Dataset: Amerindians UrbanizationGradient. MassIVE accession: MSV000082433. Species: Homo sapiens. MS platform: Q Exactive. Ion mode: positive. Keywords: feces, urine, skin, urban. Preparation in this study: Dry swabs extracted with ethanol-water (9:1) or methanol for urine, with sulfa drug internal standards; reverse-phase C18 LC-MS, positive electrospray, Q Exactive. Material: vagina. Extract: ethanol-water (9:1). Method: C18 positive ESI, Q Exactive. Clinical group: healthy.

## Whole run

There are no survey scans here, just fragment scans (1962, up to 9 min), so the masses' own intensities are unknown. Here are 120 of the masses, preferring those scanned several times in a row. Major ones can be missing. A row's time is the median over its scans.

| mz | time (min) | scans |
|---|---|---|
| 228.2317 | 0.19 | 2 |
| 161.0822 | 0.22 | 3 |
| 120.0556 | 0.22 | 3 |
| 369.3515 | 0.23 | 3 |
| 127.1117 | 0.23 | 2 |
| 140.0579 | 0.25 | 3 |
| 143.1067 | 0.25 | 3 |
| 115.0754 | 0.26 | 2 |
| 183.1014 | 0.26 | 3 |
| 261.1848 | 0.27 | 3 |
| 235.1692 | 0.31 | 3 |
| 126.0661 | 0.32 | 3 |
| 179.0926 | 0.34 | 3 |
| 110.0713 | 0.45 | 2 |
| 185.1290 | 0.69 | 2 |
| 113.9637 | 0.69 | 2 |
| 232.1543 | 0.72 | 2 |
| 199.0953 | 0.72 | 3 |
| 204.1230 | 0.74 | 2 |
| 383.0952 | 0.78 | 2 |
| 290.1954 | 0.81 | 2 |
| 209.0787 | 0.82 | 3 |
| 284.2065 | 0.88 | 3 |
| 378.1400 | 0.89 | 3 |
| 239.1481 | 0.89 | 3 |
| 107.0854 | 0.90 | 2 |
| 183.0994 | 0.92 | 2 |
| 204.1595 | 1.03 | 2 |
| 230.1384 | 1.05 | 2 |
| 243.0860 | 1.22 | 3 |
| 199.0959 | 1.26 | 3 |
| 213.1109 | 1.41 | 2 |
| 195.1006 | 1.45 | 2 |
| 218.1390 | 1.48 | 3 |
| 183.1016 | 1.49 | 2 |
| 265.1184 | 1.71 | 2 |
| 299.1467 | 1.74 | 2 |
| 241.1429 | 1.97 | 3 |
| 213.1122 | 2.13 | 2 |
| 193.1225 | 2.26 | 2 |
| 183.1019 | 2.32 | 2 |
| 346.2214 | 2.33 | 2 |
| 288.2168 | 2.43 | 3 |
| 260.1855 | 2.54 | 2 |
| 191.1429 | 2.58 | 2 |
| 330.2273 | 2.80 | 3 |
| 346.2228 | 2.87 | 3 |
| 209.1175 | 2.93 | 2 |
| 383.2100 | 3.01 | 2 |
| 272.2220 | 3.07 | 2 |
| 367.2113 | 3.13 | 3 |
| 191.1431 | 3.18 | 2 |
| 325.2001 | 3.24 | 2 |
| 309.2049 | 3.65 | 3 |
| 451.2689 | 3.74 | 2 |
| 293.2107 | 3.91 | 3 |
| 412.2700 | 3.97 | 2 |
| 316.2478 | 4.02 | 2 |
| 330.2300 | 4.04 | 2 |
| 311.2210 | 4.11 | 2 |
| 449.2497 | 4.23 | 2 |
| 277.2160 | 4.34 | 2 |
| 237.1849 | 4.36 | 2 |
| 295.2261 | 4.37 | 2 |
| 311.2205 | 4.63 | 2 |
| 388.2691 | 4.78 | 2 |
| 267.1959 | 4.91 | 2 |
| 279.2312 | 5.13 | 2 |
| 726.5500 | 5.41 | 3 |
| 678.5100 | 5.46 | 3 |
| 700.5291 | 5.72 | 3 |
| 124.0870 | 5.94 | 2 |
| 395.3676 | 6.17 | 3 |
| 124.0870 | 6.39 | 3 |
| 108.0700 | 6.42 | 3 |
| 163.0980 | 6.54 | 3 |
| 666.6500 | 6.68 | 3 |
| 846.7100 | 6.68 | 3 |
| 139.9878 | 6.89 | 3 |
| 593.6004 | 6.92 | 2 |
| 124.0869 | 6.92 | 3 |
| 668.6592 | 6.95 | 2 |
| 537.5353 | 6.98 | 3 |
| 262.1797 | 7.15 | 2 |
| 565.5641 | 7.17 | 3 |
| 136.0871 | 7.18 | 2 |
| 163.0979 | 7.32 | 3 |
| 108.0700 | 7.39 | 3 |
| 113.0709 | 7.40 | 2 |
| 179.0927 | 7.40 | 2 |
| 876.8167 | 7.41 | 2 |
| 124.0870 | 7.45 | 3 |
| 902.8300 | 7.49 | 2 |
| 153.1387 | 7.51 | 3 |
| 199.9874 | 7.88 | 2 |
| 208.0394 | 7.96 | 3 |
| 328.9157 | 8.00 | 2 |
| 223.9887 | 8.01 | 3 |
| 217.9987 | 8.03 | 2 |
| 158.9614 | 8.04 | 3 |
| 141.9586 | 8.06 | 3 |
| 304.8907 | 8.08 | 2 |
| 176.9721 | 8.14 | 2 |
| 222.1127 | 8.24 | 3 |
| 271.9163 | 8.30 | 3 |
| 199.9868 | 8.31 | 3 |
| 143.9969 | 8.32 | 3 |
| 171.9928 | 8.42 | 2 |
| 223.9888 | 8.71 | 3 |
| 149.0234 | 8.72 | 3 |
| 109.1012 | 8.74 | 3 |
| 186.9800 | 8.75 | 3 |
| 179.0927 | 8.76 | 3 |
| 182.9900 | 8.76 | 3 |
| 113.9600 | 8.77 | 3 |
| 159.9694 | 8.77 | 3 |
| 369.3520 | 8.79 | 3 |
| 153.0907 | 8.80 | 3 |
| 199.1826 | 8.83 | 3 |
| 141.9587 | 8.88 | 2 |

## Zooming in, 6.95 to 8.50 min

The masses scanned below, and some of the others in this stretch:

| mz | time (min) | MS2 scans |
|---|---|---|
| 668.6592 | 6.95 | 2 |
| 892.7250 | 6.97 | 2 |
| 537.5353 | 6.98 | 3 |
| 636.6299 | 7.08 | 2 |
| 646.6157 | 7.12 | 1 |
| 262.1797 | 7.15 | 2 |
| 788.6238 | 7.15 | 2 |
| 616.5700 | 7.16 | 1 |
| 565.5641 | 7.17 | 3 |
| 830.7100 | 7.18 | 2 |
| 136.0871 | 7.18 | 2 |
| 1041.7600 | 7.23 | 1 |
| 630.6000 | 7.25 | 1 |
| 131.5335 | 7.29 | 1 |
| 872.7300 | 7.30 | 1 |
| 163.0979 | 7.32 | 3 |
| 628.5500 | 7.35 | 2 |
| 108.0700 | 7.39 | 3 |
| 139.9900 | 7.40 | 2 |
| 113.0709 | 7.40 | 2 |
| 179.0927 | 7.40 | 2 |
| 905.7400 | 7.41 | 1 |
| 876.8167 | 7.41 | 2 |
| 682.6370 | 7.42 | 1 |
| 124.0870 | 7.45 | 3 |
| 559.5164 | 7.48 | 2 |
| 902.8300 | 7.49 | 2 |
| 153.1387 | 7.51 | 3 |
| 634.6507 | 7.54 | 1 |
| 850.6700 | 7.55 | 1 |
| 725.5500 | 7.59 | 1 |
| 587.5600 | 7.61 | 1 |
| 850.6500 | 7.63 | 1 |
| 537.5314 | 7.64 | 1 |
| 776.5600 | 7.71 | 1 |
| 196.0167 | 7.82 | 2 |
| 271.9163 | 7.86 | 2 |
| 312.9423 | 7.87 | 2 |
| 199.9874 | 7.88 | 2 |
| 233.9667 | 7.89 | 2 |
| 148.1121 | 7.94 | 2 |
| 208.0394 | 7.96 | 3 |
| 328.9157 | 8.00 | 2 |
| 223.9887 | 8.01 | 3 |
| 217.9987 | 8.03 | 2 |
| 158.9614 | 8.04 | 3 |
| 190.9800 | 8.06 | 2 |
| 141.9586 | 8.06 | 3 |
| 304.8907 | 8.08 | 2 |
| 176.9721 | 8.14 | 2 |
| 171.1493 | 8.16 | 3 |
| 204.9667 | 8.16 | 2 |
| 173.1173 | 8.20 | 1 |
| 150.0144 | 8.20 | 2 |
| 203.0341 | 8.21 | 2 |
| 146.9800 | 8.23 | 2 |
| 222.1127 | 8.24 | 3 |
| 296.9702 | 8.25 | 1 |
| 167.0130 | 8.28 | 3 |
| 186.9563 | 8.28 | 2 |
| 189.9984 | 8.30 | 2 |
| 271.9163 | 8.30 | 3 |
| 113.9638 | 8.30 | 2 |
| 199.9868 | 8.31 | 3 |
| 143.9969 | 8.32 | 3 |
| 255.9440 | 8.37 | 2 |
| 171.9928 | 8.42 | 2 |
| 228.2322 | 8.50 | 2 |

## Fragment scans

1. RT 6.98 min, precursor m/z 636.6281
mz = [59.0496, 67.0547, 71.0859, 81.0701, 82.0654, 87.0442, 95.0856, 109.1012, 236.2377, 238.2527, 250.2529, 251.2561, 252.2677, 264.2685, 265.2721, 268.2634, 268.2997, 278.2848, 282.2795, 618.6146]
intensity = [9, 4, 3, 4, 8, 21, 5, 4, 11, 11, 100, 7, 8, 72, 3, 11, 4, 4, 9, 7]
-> Level 3: Cer 41:1;O2 | C41H81NO3 | [M+H]+.
Peaks: 59.0496 = C3H7O+; 81.0701 = C6H9+; 82.0654 = C5H8N+; 87.0442 = C4H7O2+; 95.0856 = C7H11+; 236.2377 = C16H30N+; 238.2527 = C16H32N+; 250.2529 = C17H32N+; 252.2677 = C17H34N+; 264.2685 = C18H34N+; 268.2634 = C17H34NO+; 268.2997 = C18H38N+; 278.2848 = C19H36N+; 282.2795 = C18H36NO+

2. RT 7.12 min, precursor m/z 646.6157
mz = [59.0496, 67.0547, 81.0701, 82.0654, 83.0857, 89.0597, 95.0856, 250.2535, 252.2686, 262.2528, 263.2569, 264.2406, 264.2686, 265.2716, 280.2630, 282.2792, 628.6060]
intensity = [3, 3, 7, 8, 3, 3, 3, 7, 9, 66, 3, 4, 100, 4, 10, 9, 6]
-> Lipid: Cer 42:3;O2 (C42H79NO3, [M+H]+). Only the total of carbons and double bonds is known.
Peaks: 81.0701 = C6H9+; 82.0654 = C5H8N+; 250.2535 = C17H32N+; 252.2686 = C17H34N+; 262.2528 = C18H32N+; 264.2686 = C18H34N+; 280.2630 = C18H34NO+; 282.2792 = C18H36NO+; 628.6060 = C42H78NO2+

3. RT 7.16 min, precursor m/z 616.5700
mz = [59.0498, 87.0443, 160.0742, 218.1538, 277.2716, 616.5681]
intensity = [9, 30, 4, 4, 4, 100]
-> By mass alone: 87.0443 C4H7O2+, 59.0498 C3H7O+.

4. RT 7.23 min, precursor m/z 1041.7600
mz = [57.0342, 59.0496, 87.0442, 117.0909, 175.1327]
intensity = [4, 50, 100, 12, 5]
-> By mass alone: 87.0442 C4H7O2+, 59.0496 C3H7O+.

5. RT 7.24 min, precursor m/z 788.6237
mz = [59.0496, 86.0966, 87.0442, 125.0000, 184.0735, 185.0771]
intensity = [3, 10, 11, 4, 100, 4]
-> By mass alone: 87.0442 C4H7O2+, 86.0966 C5H12N+.

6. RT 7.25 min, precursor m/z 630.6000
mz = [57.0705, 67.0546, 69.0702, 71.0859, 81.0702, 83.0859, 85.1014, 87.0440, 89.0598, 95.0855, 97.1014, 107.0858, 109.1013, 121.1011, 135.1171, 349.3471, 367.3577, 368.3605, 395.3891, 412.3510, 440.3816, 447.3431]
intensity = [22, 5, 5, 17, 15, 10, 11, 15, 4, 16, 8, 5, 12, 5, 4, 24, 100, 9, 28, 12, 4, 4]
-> By mass alone: 109.1013 C8H13+, 97.1014 C7H13+, 95.0855 C7H11+, 87.0440 C4H7O2+, 85.1014 C6H13+, 83.0859 C6H11+, 81.0702 C6H9+, 71.0859 C5H11+, 57.0705 C4H9+.

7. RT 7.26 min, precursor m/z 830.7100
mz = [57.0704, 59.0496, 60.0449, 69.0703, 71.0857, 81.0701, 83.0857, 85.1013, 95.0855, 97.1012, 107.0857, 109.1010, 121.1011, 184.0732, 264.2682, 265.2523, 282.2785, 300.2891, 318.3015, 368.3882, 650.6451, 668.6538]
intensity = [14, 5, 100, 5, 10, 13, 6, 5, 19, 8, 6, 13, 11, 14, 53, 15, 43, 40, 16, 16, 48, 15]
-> Likely formula C48H95NO9 ([M+H]+, ion C48H96NO9+). (p = 0.94).
Peaks: 57.0704 = C4H9+; 59.0496 = C3H7O+; 60.0449 = C2H6NO+; 69.0703 = C5H9+; 71.0857 = C5H11+; 81.0701 = C6H9+; 83.0857 = C6H11+; 85.1013 = C6H13+; 95.0855 = C7H11+; 97.1012 = C7H13+; 107.0857 = C8H11+; 109.1010 = C8H13+; 264.2682 = C18H34N+; 265.2523 = C18H33O+; 282.2785 = C18H36NO+; 300.2891 = C18H38NO2+; 318.3015 = C18H40NO3+; 368.3882 = C24H50NO+; 650.6451 = C42H84NO3+; 668.6538 = C42H86NO4+

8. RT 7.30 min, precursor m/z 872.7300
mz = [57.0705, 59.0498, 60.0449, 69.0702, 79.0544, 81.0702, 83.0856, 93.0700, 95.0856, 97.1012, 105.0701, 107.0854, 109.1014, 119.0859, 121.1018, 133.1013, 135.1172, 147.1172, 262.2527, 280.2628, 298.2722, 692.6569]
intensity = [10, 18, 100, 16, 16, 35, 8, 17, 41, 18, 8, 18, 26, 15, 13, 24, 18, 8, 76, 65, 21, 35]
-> By mass alone: 147.1172 C11H15+, 135.1172 C10H15+, 133.1013 C10H13+, 119.0859 C9H11+, 109.1014 C8H13+, 107.0854 C8H11+, 105.0701 C8H9+, 97.1012 C7H13+, 95.0856 C7H11+, 93.0700 C7H9+, 83.0856 C6H11+, 81.0702 C6H9+, 79.0544 C6H7+, 69.0702 C5H9+, 60.0449 C2H6NO+, 59.0498 C3H7O+, 57.0705 C4H9+.

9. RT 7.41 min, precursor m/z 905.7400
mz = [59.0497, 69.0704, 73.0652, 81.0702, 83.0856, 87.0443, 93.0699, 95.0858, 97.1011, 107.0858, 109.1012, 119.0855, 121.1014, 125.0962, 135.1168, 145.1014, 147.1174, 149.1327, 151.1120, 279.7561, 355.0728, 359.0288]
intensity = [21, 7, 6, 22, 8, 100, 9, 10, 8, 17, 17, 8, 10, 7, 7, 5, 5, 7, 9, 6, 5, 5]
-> By mass alone: 151.1120 C10H15O+, 149.1327 C11H17+, 147.1174 C11H15+, 145.1014 C11H13+, 135.1168 C10H15+, 119.0855 C9H11+, 109.1012 C8H13+, 107.0858 C8H11+, 97.1011 C7H13+, 95.0858 C7H11+, 93.0699 C7H9+, 87.0443 C4H7O2+, 83.0856 C6H11+, 81.0702 C6H9+, 73.0652 C4H9O+, 69.0704 C5H9+, 59.0497 C3H7O+.

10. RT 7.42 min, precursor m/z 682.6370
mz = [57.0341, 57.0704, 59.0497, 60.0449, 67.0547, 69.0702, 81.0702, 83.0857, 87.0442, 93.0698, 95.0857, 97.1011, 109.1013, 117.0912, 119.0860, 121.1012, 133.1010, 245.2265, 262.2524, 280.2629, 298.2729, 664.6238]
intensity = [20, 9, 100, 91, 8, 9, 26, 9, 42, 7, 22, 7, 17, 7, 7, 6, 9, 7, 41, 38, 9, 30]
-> Likely formula C42H83NO5 ([M+H]+, ion C42H84NO5+). (p = 0.98).
Peaks: 57.0341 = C3H5O+; 57.0704 = C4H9+; 59.0497 = C3H7O+; 60.0449 = C2H6NO+; 67.0547 = C5H7+; 69.0702 = C5H9+; 81.0702 = C6H9+; 83.0857 = C6H11+; 87.0442 = C4H7O2+; 93.0698 = C7H9+; 95.0857 = C7H11+; 97.1011 = C7H13+; 109.1013 = C8H13+; 117.0912 = C6H13O2+; 119.0860 = C9H11+; 133.1010 = C10H13+; 245.2265 = C18H29+; 262.2524 = C18H32N+; 280.2629 = C18H34NO+; 298.2729 = C18H36NO2+; 664.6238 = C42H82NO4+

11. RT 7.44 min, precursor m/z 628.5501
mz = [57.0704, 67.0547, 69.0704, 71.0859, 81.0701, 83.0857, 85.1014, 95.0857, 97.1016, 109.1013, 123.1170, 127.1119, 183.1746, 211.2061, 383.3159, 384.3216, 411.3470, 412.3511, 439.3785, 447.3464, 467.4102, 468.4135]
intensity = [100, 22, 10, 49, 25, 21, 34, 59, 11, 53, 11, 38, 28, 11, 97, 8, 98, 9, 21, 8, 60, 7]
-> triacylglycerol; TG 34:0; C37H70O6; [M+NH4]+. Sum composition; the individual chains are not resolved.
Peaks: 57.0704 = C4H9+; 67.0547 = C5H7+; 69.0704 = C5H9+; 71.0859 = C5H11+; 81.0701 = C6H9+; 83.0857 = C6H11+; 85.1014 = C6H13+; 95.0857 = C7H11+; 97.1016 = C7H13+; 109.1013 = C8H13+; 123.1170 = C9H15+; 127.1119 = C8H15O+; 183.1746 = C12H23O+; 211.2061 = C14H27O+; 383.3159 = C23H43O4+; 411.3470 = C25H47O4+; 439.3785 = C27H51O4+; 467.4102 = C29H55O4+

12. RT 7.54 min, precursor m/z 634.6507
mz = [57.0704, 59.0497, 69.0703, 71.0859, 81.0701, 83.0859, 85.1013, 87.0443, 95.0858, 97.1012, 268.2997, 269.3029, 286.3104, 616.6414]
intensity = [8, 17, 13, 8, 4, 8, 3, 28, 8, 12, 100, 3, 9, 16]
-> Composition C42H84NO2+; not identified further. (p = 1.00).
Peaks: 57.0704 = C4H9+; 59.0497 = C3H7O+; 69.0703 = C5H9+; 71.0859 = C5H11+; 83.0859 = C6H11+; 87.0443 = C4H7O2+; 95.0858 = C7H11+; 97.1012 = C7H13+; 268.2997 = C18H38N+; 286.3104 = C18H40NO+; 616.6414 = C42H82NO+

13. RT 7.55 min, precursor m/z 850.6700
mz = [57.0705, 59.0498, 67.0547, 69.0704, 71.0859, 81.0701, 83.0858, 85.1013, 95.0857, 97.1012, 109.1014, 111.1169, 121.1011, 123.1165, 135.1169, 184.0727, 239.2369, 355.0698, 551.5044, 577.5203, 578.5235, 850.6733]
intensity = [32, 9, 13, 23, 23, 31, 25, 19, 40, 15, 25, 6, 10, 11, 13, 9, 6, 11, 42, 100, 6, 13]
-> Best ion formula, uncertain: C48H94NNaO7P+. A better scan would help confirm this. (p = 0.69).
Peaks: 57.0705 = C4H9+; 59.0498 = C3H7O+; 67.0547 = C5H7+; 69.0704 = C5H9+; 71.0859 = C5H11+; 81.0701 = C6H9+; 83.0858 = C6H11+; 85.1013 = C6H13+; 95.0857 = C7H11+; 97.1012 = C7H13+; 109.1014 = C8H13+; 111.1169 = C8H15+; 123.1165 = C9H15+; 135.1169 = C10H15+; 239.2369 = C16H31O+; 850.6733 = C48H94NNaO7P+ (precursor)

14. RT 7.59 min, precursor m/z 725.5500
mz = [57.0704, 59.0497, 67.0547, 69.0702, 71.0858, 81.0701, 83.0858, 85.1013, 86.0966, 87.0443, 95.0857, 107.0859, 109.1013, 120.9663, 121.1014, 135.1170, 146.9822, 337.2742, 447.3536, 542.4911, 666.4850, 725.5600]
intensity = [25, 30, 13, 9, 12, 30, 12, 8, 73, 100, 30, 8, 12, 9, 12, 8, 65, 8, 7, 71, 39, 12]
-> By mass alone: 135.1170 C10H15+, 109.1013 C8H13+, 107.0859 C8H11+, 95.0857 C7H11+, 87.0443 C4H7O2+, 86.0966 C5H12N+, 85.1013 C6H13+, 83.0858 C6H11+, 81.0701 C6H9+, 71.0858 C5H11+, 69.0702 C5H9+, 67.0547 C5H7+, 59.0497 C3H7O+, 57.0704 C4H9+. Commonly read as 86.0966 (leucine or isoleucine immonium), though other structures fit.

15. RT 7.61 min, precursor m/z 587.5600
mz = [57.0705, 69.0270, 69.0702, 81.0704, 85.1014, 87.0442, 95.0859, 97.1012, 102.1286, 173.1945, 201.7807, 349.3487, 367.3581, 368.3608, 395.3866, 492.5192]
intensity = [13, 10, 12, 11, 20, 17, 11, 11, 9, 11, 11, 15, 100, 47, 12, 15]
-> By mass alone: 102.1286 C6H16N+, 97.1012 C7H13+, 95.0859 C7H11+, 87.0442 C4H7O2+, 85.1014 C6H13+, 81.0704 C6H9+, 69.0702 C5H9+, 57.0705 C4H9+.

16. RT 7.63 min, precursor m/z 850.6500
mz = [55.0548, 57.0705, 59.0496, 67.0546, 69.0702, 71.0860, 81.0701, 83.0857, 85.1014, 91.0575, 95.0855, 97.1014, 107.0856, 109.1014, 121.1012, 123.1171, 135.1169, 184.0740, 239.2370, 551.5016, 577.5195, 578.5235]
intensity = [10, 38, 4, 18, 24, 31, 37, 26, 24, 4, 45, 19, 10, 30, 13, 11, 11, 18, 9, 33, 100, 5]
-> By mass alone: 135.1169 C10H15+, 123.1171 C9H15+, 109.1014 C8H13+, 107.0856 C8H11+, 97.1014 C7H13+, 95.0855 C7H11+, 85.1014 C6H13+, 83.0857 C6H11+, 81.0701 C6H9+, 71.0860 C5H11+, 69.0702 C5H9+, 67.0546 C5H7+, 57.0705 C4H9+, 55.0548 C4H7+.

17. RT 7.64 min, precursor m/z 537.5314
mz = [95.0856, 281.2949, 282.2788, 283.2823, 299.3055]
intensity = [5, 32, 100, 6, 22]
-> Likely N-[2-(hexadecanoylamino)ethyl]hexadecanamide, CCCCCCCCCCCCCCCC(=O)NCCNC(=O)CCCCCCCCCCCCCCC or a close isomer (C34H68N2O2, [M+H]+). (p = 0.71). Likely class: Fatty Acyls.
Peaks: 95.0856 = C7H11+; 281.2949 = C18H37N2+; 282.2788 = C18H36NO+; 299.3055 = C18H39N2O+

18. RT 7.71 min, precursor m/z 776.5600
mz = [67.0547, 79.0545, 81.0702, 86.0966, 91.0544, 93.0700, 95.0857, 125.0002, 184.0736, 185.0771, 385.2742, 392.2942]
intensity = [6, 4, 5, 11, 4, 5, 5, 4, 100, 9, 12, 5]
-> Composition C45H79NO7P+; not identified further. (p = 0.98).
Peaks: 67.0547 = C5H7+; 81.0702 = C6H9+; 86.0966 = C5H12N+; 93.0700 = C7H9+; 95.0857 = C7H11+; 184.0736 = C5H15NO4P+; 385.2742 = C25H37O3+

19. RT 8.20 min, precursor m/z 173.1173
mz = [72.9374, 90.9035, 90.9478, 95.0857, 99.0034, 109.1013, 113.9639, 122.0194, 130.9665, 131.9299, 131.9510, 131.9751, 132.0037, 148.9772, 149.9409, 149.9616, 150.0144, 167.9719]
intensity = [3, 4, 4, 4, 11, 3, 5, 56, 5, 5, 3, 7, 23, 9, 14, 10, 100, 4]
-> Best ion formula, uncertain: C9H17O3+. The call may need more than this one scan. Some main peaks are unassigned, so the spectrum may be mixed.

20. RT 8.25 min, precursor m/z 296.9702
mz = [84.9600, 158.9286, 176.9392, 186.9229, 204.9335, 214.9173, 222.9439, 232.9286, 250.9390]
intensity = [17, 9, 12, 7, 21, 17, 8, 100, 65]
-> Reads as inorganic or metal-containing ion. (p = 0.80)

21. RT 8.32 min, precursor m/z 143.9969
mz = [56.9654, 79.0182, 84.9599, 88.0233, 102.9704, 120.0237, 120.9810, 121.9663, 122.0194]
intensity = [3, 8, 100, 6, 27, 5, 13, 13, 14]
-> Reads as inorganic or metal-containing ion. (p = 0.80)

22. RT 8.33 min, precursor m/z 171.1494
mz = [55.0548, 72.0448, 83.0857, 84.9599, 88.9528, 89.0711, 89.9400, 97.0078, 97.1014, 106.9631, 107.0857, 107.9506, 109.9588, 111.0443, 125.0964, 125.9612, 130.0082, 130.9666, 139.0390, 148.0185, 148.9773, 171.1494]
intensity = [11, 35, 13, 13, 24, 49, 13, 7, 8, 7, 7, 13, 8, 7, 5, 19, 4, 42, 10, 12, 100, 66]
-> Best ion formula, uncertain: C9H19N2O+. Some main peaks are unassigned, so the spectrum may be mixed.

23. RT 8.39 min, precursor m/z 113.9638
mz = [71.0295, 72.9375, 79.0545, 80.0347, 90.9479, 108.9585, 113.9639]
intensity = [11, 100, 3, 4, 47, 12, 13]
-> Probably not a sample metabolite as such: iron adduct ion, FeC2H4NO+. (p = 0.97)

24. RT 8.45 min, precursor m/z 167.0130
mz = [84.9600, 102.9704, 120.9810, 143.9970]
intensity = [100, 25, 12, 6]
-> Reads as inorganic or metal-containing ion. (p = 0.80)

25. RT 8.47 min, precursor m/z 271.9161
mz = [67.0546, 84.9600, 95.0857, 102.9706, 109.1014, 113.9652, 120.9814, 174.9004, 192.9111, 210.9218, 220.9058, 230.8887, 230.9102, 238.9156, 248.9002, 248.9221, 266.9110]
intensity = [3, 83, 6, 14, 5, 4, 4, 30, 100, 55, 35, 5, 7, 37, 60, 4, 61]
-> Reads as inorganic or metal-containing ion. (p = 0.80)

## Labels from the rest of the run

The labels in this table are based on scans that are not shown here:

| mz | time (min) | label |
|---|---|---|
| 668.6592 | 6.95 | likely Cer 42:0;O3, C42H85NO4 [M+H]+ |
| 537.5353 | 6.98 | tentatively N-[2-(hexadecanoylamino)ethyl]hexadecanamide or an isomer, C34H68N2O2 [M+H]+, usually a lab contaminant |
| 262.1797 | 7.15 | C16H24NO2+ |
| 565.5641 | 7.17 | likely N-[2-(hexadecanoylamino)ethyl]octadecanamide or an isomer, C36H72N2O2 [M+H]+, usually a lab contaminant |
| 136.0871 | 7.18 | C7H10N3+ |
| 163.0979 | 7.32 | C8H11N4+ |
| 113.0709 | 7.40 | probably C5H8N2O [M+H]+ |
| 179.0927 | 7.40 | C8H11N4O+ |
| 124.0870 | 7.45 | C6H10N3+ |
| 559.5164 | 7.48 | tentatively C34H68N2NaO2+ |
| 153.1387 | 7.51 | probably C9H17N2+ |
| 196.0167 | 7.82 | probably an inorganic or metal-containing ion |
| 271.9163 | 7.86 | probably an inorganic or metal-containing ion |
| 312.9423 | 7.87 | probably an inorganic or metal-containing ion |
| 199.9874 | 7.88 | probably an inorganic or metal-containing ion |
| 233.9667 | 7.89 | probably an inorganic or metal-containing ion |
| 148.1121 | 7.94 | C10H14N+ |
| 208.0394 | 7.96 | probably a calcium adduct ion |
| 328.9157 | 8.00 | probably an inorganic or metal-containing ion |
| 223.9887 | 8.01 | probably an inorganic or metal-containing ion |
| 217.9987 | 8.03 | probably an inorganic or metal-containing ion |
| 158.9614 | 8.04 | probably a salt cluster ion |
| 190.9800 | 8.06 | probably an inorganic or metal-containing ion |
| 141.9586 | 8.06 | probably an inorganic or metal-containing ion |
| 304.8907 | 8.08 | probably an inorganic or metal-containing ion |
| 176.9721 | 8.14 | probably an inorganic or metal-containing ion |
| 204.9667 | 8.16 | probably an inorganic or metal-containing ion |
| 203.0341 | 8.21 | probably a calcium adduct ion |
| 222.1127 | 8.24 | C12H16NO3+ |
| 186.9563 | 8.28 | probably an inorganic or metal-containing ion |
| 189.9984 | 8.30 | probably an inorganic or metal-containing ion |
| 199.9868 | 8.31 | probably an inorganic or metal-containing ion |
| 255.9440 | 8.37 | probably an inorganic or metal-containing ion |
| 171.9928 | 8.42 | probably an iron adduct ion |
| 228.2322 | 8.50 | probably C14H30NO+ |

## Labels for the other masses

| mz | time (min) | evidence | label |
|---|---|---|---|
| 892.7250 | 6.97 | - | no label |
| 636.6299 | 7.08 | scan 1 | Cer 41:1;O2, C41H81NO3 [M+H]+ |
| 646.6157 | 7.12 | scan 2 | Cer 42:3;O2, C42H79NO3 [M+H]+ |
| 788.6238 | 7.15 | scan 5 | no label |
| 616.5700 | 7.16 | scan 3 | no label |
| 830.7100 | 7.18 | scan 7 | probably C48H95NO9 [M+H]+ |
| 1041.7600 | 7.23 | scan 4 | no label |
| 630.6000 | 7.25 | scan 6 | no label |
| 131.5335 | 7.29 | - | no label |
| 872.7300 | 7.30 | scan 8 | no label |
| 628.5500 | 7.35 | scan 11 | TG 34:0, C37H70O6 [M+NH4]+ |
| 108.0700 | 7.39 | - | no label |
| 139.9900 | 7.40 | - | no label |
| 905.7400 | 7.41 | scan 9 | no label |
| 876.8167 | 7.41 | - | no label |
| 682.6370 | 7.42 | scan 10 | probably C42H83NO5 [M+H]+ |
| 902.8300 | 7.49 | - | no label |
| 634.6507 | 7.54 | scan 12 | C42H84NO2+ |
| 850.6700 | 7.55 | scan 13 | tentatively C48H94NNaO7P+ |
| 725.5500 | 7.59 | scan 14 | no label |
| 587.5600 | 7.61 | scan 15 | no label |
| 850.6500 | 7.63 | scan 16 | no label |
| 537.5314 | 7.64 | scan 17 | likely N-[2-(hexadecanoylamino)ethyl]hexadecanamide or an isomer, C34H68N2O2 [M+H]+, usually a lab contaminant |
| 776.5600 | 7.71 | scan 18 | C45H79NO7P+ |
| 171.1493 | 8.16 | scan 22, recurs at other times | tentatively C9H19N2O+ (the spectrum may be mixed) (perhaps background, or a peak's tail) |
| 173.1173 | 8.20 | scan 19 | tentatively C9H17O3+ (the spectrum may be mixed) |
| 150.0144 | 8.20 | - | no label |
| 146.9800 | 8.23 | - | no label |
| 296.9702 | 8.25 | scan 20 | probably an inorganic or metal-containing ion |
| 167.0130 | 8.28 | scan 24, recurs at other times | probably an inorganic or metal-containing ion (perhaps background, or a peak's tail) |
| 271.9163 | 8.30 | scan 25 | probably an inorganic or metal-containing ion |
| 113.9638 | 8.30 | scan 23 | probably an iron adduct ion |
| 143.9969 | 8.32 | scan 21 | probably an inorganic or metal-containing ion |